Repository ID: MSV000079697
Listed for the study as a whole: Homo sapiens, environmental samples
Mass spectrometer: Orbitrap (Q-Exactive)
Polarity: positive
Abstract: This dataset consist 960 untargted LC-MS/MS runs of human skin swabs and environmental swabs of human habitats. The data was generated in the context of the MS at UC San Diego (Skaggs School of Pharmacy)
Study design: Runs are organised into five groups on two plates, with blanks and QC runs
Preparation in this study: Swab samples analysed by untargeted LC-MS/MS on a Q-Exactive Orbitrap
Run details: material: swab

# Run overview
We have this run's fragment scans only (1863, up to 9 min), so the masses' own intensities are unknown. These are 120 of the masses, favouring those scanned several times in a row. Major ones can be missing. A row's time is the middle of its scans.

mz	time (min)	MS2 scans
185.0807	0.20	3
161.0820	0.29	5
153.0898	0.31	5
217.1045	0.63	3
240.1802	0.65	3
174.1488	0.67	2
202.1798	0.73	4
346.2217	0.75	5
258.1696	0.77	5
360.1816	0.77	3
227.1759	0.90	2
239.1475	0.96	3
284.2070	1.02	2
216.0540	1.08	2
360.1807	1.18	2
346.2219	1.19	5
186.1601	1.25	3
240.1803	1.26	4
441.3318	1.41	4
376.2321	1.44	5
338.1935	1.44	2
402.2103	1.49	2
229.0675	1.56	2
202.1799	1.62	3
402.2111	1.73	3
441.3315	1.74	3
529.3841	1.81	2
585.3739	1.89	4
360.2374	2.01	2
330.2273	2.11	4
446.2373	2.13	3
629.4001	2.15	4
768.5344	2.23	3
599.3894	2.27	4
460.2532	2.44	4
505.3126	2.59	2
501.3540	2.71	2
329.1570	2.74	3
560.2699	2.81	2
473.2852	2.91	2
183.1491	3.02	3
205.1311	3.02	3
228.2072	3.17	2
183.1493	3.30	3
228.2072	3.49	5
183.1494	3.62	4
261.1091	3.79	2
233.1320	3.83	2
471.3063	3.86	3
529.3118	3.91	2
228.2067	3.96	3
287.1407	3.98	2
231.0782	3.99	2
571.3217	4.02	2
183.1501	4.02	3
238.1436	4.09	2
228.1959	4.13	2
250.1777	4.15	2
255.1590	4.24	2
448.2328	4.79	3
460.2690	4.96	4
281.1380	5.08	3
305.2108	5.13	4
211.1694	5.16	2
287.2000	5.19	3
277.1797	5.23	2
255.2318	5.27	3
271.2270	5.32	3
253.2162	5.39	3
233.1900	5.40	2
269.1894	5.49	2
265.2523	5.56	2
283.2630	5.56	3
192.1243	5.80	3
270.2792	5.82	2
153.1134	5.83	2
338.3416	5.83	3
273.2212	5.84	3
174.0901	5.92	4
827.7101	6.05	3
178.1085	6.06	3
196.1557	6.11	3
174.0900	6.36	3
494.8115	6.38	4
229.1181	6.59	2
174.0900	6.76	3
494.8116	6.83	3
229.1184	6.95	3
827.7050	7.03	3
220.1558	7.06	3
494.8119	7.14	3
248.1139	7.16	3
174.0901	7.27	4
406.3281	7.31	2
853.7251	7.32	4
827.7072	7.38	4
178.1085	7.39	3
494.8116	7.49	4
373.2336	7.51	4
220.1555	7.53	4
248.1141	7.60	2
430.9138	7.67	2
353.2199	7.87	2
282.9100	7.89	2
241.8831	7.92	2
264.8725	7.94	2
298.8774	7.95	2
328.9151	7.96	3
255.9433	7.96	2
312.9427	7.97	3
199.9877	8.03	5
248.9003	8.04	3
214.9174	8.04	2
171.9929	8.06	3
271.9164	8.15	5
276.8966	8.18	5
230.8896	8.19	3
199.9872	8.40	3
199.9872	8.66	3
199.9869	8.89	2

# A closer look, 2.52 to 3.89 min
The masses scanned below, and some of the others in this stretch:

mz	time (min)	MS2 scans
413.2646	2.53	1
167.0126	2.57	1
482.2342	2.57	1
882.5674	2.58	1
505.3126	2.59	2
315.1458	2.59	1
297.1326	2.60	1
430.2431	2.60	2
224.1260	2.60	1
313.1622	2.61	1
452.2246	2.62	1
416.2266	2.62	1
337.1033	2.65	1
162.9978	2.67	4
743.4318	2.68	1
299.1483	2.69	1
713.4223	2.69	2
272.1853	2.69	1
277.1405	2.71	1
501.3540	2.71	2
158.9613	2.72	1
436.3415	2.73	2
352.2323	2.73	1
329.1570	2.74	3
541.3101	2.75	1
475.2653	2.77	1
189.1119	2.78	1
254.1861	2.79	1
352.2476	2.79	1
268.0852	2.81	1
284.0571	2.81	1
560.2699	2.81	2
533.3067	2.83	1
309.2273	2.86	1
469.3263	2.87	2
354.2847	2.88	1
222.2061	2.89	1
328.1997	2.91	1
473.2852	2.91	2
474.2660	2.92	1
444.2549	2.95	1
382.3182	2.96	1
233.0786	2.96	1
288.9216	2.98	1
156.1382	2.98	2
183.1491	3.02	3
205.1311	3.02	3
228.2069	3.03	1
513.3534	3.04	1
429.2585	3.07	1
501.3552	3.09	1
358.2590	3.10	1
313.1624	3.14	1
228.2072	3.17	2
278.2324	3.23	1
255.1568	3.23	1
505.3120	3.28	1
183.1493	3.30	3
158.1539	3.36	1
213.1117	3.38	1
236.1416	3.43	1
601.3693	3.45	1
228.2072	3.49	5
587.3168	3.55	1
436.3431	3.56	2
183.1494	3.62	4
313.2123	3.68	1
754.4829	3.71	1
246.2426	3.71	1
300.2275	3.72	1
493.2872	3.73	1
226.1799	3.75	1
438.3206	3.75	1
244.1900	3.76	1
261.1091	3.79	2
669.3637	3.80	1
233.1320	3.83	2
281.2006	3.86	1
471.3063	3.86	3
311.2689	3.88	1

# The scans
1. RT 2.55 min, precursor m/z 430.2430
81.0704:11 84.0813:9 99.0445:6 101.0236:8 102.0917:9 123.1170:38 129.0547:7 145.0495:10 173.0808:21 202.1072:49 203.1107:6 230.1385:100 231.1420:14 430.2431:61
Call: Ion C21H36NO8+, likely [M+H]+ of C21H35NO8; structure open. (p = 0.93).
Peaks: 81.0704 = C6H9+; 84.0813 = C5H10N+; 99.0445 = C5H7O2+; 101.0236 = C4H5O3+; 102.0917 = C5H12NO+; 123.1170 = C9H15+; 129.0547 = C6H9O3+; 145.0495 = C6H9O4+; 173.0808 = C8H13O4+; 202.1072 = C9H16NO4+; 230.1385 = C11H20NO4+; 430.2431 = precursor
Possible structures for C21H35NO8 [M+H]+ (probability): CCOC(=O)CCC(=O)OCCN1C(C)(C)CC(OC(=O)CCC(=O)O)CC1(C)C (in silico) (0.20); something else (0.80)

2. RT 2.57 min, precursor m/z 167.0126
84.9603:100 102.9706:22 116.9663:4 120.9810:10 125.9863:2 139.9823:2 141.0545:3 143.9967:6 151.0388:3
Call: Likely inorganic or metal-containing ion. (p = 0.80)

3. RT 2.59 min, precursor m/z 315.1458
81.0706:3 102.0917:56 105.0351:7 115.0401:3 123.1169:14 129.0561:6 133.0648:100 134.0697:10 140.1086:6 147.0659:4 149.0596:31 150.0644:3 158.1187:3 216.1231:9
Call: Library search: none. No confident formula. Low-mass fragments fit 133.0648 C9H9O+, 123.1169 C9H15+, 102.0917 C5H12NO+.

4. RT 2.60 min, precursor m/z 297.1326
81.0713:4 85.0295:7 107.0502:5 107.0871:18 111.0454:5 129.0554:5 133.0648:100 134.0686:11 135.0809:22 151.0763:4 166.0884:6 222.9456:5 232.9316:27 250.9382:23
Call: Ion C15H21O6+, likely [M+H]+ of C15H20O6; structure open. (p = 0.83).
Peaks: 85.0295 = C4H5O2+; 107.0502 = C7H7O+; 129.0554 = C6H9O3+; 133.0648 = C9H9O+; 135.0809 = C9H11O+; 151.0763 = C9H11O2+

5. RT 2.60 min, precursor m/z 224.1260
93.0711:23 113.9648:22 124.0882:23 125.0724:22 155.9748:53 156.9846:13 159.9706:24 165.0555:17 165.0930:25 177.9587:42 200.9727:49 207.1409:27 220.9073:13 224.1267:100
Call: Best ion formula, uncertain: C10H19NNaO3+. Another ion of the same compound would help confirm this. Some main peaks are unassigned, so the spectrum may be mixed.

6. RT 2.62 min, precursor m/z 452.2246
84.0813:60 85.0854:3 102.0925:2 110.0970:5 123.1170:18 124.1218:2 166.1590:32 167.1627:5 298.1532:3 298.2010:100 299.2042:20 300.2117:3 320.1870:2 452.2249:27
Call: Elutes with scan 1, and the two masses fit one molecule, C21H35NO8, as [M+H]+ there and [M+Na]+ here. That would make the ion C21H35NNaO8+.

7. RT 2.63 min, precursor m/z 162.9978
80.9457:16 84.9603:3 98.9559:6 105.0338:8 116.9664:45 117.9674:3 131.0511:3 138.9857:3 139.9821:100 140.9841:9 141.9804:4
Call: Likely inorganic or metal-containing ion. (p = 0.80)

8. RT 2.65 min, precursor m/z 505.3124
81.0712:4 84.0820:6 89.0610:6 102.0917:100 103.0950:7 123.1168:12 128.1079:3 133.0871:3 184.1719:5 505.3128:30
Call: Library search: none. Ranked ion formulas (unconfirmed): C24H45N2O9+ 0.09. Low-mass fragments fit 123.1168 C9H15+, 102.0917 C5H12NO+.

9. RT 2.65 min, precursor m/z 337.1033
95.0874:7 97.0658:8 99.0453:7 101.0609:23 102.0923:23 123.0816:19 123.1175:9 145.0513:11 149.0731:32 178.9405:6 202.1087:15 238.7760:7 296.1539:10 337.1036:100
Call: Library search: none. No confident formula. Low-mass fragments fit 145.0513 C7H5N4+, 123.1175 C9H15+.

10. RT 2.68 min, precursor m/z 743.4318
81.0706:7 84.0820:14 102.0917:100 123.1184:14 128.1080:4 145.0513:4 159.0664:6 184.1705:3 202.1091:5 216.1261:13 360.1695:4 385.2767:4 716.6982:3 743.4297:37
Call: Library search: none. No confident formula. Low-mass fragments fit 102.0917 C5H12NO+, 81.0706 C6H9+.

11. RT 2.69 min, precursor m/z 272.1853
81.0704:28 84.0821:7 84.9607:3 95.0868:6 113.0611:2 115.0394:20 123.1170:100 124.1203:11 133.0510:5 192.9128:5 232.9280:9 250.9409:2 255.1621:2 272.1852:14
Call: Ion formula C14H26NO4+; adduct and structure open. A better scan would help confirm this. (p = 0.98).
Peaks: 81.0704 = C6H9+; 115.0394 = C5H7O3+; 123.1170 = C9H15+; 272.1852 = precursor

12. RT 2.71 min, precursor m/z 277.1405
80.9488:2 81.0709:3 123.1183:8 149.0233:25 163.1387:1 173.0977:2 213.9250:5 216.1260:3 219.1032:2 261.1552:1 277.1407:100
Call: Best ion formula, uncertain: C14H22NaO4+. Another ion of the same compound would help confirm this.

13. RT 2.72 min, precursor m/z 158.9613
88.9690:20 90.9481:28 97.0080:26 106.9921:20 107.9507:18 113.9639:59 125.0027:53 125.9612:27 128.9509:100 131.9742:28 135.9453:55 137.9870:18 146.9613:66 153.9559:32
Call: Likely salt cluster ion. (p = 0.80)

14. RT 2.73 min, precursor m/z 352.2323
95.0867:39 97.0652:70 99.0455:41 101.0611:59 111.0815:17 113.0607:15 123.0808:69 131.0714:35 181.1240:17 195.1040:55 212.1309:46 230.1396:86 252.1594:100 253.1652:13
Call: Ion formula C16H34NO7+; adduct and structure open. A better scan would help confirm this. (p = 0.96).
Peaks: 95.0867 = C7H11+; 97.0652 = C6H9O+; 111.0815 = C7H11O+; 113.0607 = C6H9O2+; 123.0808 = C8H11O+; 131.0714 = C6H11O3+; 252.1594 = C14H22NO3+

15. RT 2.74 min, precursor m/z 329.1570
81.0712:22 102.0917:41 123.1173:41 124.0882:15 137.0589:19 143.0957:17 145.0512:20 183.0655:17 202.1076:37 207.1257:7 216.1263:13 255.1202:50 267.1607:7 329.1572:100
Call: Best ion formula, uncertain: C14H26NaO7+. A better scan would help confirm this.

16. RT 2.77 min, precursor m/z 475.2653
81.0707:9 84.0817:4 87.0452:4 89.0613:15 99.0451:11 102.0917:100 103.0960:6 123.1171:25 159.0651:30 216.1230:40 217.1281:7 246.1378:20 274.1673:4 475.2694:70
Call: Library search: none. No confident formula. Low-mass fragments fit 123.1171 C9H15+, 102.0917 C5H12NO+, 81.0707 C6H9+.

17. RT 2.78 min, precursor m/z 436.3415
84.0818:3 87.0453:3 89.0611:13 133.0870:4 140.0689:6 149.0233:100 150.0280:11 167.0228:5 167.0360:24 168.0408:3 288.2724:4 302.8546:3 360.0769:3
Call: Ion formula C26H46NO4+; adduct and structure open. A better scan would help confirm this. (p = 0.92).
Peaks: 149.0233 = C8H5O3+
Possible structures for C26H42O4 [M+NH4]+ (probability): Dinonyl phthalate, CCCCCCCCCOC(=O)c1ccccc1C(=O)OCCCCCCCCC (0.23); 2-octadecoxycarbonylbenzoic acid, CCCCCCCCCCCCCCCCCCOC(=O)c1ccccc1C(=O)O (0.06); 2-(16-methylheptadecan-7-yloxycarbonyl)benzoic acid, CCCCCCC(CCCCCCCCC(C)C)OC(=O)c1ccccc1C(=O)O (0.05); Octyl decyl phthalate, CCCCCCCCCCOC(=O)c1ccccc1C(=O)OCCCCCCCC (0.04); 2-(11-methylheptadecoxycarbonyl)benzoic acid, CCCCCCC(C)CCCCCCCCCCOC(=O)c1ccccc1C(=O)O (0.03); something else (0.59)

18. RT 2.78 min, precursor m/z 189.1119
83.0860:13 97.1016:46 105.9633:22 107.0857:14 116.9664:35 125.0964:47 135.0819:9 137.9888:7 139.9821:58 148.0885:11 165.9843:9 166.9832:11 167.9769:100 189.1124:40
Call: Best ion formula, uncertain: C9H17O4+. Some main peaks are unassigned, so the spectrum may be mixed.

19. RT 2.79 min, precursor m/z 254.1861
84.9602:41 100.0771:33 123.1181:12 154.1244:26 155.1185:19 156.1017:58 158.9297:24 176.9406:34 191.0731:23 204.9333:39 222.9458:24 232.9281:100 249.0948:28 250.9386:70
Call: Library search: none. No confident formula. Low-mass fragments fit 155.1185 C8H15N2O+.

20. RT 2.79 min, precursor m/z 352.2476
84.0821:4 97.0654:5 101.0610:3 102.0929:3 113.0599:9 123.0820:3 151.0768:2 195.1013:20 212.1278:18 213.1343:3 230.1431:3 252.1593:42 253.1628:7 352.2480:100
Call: Best ion formula, uncertain: C20H34NO4+. (p = 0.68).
Peaks: 97.0654 = C6H9O+; 113.0599 = C6H9O2+; 195.1013 = C11H15O3+; 212.1278 = C11H18NO3+; 252.1593 = C14H22NO3+; 352.2480 = precursor

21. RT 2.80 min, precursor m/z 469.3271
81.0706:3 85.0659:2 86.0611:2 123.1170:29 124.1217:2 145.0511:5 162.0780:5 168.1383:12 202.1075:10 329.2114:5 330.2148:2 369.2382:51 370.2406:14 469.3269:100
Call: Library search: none. No confident formula. Low-mass fragments fit 162.0780 C7H8N5+, 145.0511 C7H5N4+, 123.1170 C9H15+, 81.0706 C6H9+.

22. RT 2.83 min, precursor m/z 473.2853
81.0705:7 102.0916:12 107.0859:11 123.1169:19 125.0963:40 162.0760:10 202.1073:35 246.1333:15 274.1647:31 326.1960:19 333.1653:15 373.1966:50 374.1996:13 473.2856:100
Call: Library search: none. No confident formula. Low-mass fragments fit 125.0963 C8H13O+, 123.1169 C9H15+, 107.0859 C8H11+, 102.0916 C5H12NO+, 81.0705 C6H9+.

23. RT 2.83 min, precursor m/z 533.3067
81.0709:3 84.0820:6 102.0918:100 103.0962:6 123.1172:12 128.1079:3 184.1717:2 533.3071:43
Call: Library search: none. No confident formula. Low-mass fragments fit 123.1172 C9H15+, 102.0918 C5H12NO+.

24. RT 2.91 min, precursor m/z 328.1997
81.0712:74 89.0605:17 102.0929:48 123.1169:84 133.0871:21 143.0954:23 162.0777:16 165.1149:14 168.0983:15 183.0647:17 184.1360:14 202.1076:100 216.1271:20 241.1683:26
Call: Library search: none. No confident formula. Low-mass fragments fit 123.1169 C9H15+, 89.0605 C4H9O2+. Possible markers: 89.0605 (polyethylene glycol unit).

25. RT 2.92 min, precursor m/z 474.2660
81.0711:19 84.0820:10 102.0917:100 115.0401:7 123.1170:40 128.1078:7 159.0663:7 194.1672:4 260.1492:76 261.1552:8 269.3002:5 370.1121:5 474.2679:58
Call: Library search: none. No confident formula. Low-mass fragments fit 128.1078 C7H14NO+, 123.1170 C9H15+, 102.0917 C5H12NO+.

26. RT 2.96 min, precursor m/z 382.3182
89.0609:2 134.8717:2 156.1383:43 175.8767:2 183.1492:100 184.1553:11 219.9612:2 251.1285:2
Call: Best ion formula, uncertain: C20H40N5O2+. Another ion of the same compound would help confirm this. (p = 0.85).
Peaks: 156.1383 = C9H18NO+; 183.1492 = C10H19N2O+

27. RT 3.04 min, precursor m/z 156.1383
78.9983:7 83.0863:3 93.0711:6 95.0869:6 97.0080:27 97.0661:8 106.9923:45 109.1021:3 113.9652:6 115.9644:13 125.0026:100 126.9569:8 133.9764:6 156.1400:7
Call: Ion formula C9H18NO+; adduct and structure open. A better scan would help confirm this. Some main peaks are unassigned, so the spectrum may be mixed.

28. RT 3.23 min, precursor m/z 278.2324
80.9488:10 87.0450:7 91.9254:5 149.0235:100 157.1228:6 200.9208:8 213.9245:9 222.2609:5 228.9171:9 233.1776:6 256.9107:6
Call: Ion formula C14H32NO4+; adduct and structure open. Another ion of the same compound would help confirm this.

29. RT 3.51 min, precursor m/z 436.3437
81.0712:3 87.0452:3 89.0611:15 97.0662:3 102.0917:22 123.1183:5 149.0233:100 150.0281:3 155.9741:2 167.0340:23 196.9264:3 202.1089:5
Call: Best ion formula, uncertain: C26H46NO4+. (p = 0.84). Class: Benzene and substituted derivatives.
Peaks: 149.0233 = C8H5O3+; 167.0340 = C8H7O4+; 202.1089 = C9H16NO4+

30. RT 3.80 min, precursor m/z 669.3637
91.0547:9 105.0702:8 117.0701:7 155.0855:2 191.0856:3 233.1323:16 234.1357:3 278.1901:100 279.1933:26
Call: Ion formula C42H50N2NaO4+; adduct and structure open.

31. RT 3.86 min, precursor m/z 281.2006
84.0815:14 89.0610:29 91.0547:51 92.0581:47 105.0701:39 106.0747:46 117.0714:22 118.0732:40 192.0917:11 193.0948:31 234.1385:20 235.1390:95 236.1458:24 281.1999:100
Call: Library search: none. No confident formula. Low-mass fragments fit 105.0701 C8H9+, 91.0547 C7H7+, 84.0815 C5H10N+. Possible markers: 91.0547 (benzyl or tropylium).

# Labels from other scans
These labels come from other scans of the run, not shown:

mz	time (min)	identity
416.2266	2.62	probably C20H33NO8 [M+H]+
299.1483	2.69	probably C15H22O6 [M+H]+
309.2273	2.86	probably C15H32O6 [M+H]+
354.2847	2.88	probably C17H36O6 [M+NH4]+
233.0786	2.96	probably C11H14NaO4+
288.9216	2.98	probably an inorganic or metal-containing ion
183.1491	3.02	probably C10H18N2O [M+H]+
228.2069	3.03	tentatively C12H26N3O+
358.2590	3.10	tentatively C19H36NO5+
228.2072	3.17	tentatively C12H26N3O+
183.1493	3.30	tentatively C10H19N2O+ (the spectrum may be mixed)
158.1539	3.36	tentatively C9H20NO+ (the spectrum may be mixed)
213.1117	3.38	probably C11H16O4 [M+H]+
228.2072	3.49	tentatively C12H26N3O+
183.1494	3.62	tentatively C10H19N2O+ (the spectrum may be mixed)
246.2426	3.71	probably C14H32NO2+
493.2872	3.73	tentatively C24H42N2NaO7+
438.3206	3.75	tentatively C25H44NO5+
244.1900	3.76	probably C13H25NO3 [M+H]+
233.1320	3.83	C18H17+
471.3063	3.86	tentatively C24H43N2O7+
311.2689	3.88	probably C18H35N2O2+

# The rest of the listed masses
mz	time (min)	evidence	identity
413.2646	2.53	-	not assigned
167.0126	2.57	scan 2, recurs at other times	probably an inorganic or metal-containing ion (perhaps background, or a peak's tail)
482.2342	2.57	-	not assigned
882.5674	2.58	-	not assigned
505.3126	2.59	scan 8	not assigned
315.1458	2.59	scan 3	not assigned
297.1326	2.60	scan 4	probably C15H20O6 [M+H]+
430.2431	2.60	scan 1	probably C21H35NO8 [M+H]+
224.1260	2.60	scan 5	tentatively C10H19NNaO3+ (the spectrum may be mixed)
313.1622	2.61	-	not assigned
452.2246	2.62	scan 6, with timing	probably [M+Na]+ of the molecule that gives 430.2431 (C21H35NO8)
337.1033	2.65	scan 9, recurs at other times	not assigned (perhaps background, or a peak's tail)
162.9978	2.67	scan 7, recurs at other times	probably an inorganic or metal-containing ion (perhaps background, or a peak's tail)
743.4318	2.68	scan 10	not assigned
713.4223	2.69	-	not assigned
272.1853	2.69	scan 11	probably C14H26NO4+
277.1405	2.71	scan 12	tentatively C14H22NaO4+
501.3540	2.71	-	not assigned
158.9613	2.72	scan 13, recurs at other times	probably a salt cluster ion (perhaps background, or a peak's tail)
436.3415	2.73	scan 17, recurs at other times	probably C26H46NO4+ (perhaps background, or a peak's tail)
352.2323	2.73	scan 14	probably C16H34NO7+
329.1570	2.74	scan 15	tentatively C14H26NaO7+
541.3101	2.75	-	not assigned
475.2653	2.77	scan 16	not assigned
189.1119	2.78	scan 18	tentatively C9H17O4+ (the spectrum may be mixed)
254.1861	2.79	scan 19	not assigned
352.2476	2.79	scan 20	tentatively C20H34NO4+
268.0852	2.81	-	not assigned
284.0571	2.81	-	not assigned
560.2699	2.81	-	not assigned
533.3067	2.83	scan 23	not assigned
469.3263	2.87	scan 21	not assigned
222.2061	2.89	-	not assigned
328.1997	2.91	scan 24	not assigned
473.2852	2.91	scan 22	not assigned
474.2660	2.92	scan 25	not assigned
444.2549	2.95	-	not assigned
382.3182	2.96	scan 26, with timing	probably [2M+NH4]+ of the molecule that gives 183.1491 (C10H18N2O)
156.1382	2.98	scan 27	probably C9H18NO+ (the spectrum may be mixed)
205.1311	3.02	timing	probably [M+Na]+ of the molecule that gives 183.1491 (C10H18N2O)
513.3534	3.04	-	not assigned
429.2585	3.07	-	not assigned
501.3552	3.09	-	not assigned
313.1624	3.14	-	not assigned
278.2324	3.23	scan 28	probably C14H32NO4+
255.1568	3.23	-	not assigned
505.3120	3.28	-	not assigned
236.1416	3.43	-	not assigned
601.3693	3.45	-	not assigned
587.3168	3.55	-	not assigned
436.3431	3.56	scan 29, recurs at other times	tentatively C26H46NO4+ (perhaps background, or a peak's tail)
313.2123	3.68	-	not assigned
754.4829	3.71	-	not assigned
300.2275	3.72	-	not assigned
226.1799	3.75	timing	probably [M+H-H2O]+ of the molecule that gives 244.1900 (C13H25NO3)
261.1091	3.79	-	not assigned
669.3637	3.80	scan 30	probably C42H50N2NaO4+
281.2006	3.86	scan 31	not assigned

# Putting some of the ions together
- At 2.60 min, 2 masses probably come from one molecule, C21H35NO8: 430.2431 [M+H]+ and 452.2246 [M+Na]+.
- At 3.02 min, 3 masses probably come from one molecule, C10H18N2O: 183.1491 [M+H]+, 205.1311 [M+Na]+ and 382.3182 [2M+NH4]+.
- At 3.76 min, 2 masses probably come from one molecule, C13H25NO3: 244.1900 [M+H]+ and 226.1799 [M+H-H2O]+.